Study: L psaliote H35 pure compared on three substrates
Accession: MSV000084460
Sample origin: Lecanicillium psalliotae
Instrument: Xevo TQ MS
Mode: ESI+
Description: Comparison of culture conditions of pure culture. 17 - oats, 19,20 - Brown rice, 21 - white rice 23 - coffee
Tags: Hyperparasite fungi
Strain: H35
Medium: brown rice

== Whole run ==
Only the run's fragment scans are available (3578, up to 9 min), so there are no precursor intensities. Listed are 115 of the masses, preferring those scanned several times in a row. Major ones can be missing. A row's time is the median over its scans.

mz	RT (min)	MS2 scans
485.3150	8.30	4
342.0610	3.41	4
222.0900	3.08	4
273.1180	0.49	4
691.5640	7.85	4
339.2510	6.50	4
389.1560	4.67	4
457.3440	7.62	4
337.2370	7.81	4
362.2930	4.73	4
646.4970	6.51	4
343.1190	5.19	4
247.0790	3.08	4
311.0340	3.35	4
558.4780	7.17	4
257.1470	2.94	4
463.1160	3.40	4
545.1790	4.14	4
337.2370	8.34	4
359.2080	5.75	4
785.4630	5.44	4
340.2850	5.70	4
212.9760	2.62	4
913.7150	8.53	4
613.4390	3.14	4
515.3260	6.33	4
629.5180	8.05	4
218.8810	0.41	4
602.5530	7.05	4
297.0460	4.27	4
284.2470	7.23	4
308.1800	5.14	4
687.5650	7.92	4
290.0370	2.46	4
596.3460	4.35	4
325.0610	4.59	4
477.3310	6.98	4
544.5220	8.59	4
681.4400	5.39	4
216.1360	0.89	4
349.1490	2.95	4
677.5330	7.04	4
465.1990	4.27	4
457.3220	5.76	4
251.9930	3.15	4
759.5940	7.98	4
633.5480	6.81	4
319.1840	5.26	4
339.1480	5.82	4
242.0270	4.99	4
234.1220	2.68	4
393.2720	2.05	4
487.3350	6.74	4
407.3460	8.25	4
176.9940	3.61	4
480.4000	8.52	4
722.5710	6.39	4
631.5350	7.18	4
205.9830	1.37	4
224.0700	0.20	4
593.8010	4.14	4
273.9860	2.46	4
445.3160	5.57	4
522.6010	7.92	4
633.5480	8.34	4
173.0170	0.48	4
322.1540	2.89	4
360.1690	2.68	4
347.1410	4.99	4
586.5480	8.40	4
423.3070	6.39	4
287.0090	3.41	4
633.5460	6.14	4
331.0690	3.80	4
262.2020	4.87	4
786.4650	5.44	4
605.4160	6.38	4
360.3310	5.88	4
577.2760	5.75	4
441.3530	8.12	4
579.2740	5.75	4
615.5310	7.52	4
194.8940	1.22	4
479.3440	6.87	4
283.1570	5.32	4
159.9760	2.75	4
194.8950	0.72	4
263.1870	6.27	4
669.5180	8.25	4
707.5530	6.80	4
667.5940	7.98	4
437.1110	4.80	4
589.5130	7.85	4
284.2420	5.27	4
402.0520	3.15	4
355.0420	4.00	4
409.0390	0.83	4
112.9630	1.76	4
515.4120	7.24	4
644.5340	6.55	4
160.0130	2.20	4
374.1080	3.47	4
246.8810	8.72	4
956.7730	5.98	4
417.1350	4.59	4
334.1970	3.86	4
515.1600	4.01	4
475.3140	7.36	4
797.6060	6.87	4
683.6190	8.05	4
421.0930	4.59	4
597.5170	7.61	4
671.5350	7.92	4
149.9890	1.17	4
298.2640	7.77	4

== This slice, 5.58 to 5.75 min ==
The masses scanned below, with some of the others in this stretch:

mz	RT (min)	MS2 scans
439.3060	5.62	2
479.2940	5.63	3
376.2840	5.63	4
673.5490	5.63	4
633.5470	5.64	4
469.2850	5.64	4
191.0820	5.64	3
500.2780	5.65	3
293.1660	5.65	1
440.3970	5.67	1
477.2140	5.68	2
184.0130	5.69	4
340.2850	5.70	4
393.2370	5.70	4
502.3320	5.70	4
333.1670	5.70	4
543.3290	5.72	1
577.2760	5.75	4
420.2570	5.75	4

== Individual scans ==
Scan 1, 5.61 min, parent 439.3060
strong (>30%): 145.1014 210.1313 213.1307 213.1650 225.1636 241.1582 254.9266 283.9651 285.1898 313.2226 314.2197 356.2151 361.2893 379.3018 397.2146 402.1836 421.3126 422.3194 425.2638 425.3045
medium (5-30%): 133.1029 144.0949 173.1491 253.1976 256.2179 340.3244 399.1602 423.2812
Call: Fragments with one fitting formula: 145.1014 C11H13+. No formula scored well. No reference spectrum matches.

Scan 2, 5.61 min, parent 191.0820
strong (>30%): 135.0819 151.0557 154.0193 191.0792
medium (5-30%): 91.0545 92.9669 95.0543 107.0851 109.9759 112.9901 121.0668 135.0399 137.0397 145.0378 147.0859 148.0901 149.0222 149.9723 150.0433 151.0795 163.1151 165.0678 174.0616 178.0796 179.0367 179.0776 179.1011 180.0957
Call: Ion formula probably C10H11N2O2+.

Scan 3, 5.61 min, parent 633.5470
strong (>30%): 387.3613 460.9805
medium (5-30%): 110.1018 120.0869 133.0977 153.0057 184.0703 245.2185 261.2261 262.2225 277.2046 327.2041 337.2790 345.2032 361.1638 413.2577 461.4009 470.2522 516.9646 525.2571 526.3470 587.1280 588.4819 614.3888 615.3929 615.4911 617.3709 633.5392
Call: Ion formula probably C40H73O5+. This scan alone may not settle the call. Some main peaks are unassigned, so the spectrum may be mixed.

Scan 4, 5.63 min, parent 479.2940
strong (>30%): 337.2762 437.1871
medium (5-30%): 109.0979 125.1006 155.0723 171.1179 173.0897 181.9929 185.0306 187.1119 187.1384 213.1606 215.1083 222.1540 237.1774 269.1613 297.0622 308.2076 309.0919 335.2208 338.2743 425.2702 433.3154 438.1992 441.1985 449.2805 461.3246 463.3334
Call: Neutral losses: C2H8NO4P to 338.2743. Fragments with one fitting formula: 171.1179 C13H15+. No formula scored well. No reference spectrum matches.

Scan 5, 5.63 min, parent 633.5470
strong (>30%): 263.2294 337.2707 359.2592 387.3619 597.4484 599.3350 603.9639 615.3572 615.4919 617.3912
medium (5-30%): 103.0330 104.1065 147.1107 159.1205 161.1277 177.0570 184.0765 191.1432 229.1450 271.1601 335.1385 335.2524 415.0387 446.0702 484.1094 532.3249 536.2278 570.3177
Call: Ion formula probably C40H73O5+. This scan alone may not settle the call.

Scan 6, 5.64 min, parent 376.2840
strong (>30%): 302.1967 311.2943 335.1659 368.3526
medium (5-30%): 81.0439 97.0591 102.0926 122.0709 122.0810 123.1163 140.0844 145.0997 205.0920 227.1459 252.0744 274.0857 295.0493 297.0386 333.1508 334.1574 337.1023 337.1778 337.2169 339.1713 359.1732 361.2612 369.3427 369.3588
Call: Fragments with one fitting formula: 122.0810 C4H12NO3+, 122.0709 C6H8N3+. No formula scored well. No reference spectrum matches.

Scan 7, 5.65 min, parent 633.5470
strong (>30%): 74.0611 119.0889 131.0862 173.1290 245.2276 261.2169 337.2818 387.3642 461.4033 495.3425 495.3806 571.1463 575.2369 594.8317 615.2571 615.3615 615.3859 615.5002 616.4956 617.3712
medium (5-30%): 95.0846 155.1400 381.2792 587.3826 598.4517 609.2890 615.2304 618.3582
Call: Ion formula probably C40H73O5+.

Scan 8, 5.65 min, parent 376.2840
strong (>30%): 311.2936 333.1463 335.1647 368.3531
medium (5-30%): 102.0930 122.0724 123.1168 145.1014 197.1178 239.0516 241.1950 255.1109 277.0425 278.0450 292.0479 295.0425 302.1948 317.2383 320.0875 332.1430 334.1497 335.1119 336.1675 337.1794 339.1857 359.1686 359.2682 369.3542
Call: Fragments with one fitting formula: 145.1014 C11H13+, 123.1168 C9H15+. No formula scored well. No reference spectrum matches.

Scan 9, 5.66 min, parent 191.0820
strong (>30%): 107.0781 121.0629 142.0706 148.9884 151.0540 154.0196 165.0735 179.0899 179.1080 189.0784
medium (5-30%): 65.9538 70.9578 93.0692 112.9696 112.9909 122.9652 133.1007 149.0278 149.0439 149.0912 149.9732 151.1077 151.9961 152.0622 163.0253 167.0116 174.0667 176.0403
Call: No formula scored well. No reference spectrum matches.

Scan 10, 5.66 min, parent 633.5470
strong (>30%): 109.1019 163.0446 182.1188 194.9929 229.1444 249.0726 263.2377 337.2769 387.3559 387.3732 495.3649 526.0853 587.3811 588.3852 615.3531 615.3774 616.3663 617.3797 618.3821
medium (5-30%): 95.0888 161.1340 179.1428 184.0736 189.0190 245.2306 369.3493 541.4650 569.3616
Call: Ion formula probably C40H73O5+. Some main peaks are unassigned, so the spectrum may be mixed.

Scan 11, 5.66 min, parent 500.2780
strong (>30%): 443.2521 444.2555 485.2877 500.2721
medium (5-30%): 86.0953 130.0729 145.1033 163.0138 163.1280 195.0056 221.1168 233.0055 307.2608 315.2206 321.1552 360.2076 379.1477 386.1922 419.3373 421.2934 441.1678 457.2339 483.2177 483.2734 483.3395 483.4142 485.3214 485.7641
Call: Ion formula probably C28H34N7O2+.

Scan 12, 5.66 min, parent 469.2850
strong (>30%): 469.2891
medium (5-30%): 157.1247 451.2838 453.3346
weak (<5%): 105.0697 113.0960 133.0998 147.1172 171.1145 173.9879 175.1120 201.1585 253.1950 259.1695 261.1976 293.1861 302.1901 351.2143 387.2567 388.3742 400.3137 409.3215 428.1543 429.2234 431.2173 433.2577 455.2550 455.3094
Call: Fragments with one fitting formula: 147.1172 C11H15+, 105.0697 C8H9+. No formula scored well. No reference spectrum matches.

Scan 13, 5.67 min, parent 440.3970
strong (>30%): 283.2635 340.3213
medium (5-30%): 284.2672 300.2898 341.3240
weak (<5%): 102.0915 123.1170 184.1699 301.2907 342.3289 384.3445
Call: No formula scored well. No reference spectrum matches.

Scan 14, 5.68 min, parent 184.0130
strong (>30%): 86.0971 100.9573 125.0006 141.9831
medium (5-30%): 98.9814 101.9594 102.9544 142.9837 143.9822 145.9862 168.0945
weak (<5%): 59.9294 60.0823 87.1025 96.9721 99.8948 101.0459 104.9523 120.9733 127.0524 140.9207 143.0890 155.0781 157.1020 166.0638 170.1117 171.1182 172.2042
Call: Reads as inorganic or metal-containing ion.

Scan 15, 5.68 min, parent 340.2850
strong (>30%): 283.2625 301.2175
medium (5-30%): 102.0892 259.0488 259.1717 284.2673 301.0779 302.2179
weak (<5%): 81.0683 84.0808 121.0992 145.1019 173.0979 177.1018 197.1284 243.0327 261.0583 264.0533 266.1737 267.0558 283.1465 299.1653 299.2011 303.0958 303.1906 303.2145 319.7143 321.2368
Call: Ion formula probably C20H38NO3+.

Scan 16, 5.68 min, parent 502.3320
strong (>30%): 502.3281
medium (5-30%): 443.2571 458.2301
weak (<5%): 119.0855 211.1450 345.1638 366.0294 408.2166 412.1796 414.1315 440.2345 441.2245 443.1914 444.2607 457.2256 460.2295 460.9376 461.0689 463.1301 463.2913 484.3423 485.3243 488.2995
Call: Ion formula probably C26H49NO6P+. This scan alone may not settle the call.

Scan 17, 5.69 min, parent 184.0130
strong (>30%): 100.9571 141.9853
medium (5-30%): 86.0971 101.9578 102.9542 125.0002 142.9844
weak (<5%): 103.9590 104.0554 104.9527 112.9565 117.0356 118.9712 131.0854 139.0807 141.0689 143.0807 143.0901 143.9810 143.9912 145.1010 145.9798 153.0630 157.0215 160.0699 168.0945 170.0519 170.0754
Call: Reads as inorganic or metal-containing ion.

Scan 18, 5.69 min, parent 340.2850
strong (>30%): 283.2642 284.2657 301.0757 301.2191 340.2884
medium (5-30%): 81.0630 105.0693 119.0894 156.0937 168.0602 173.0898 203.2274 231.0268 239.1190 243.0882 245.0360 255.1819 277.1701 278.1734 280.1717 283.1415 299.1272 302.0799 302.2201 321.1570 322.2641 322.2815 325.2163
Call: The ion is C20H38NO3+.

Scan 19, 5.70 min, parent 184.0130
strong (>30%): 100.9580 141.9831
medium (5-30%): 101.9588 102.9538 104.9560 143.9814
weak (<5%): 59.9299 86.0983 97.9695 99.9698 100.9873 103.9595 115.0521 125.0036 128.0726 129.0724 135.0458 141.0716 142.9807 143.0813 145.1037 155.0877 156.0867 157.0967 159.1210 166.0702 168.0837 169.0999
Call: Reads as inorganic or metal-containing ion.

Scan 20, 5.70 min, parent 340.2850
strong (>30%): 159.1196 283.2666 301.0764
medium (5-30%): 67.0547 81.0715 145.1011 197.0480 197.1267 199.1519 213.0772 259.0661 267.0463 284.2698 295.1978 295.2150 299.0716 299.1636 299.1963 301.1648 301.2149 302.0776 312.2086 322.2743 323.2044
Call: Ion formula probably C20H38NO3+.

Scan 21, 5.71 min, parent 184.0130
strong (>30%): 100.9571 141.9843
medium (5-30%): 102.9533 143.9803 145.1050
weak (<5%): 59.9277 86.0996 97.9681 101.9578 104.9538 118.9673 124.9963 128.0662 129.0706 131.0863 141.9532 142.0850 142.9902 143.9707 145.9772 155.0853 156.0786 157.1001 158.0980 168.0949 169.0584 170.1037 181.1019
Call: Reads as inorganic or metal-containing ion.

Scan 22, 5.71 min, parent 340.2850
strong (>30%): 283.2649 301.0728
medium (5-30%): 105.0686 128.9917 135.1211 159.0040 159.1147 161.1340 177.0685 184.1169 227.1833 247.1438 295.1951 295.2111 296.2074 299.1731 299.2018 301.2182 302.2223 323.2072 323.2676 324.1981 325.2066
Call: Ion formula probably C20H38NO3+.

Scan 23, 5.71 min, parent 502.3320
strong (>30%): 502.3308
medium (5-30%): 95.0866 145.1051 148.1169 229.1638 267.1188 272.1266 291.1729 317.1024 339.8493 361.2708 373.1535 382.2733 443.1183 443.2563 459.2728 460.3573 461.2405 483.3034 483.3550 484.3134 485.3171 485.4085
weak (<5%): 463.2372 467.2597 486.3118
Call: Ion formula probably C26H49NO6P+. This scan alone may not settle the call.

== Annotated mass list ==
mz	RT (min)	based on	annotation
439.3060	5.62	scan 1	unknown
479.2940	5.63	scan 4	unknown
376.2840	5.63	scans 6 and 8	unknown
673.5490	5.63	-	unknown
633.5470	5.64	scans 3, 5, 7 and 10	tentatively C40H73O5+ (the spectrum may be mixed)
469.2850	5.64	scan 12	unknown
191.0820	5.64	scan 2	tentatively C10H11N2O2+
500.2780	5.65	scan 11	tentatively C28H34N7O2+
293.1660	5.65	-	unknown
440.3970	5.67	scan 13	unknown
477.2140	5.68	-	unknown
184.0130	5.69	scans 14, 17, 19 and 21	probably an inorganic or metal-containing ion
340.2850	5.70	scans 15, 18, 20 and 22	tentatively C20H38NO3+
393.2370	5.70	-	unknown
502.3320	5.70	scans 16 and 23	tentatively C26H49NO6P+
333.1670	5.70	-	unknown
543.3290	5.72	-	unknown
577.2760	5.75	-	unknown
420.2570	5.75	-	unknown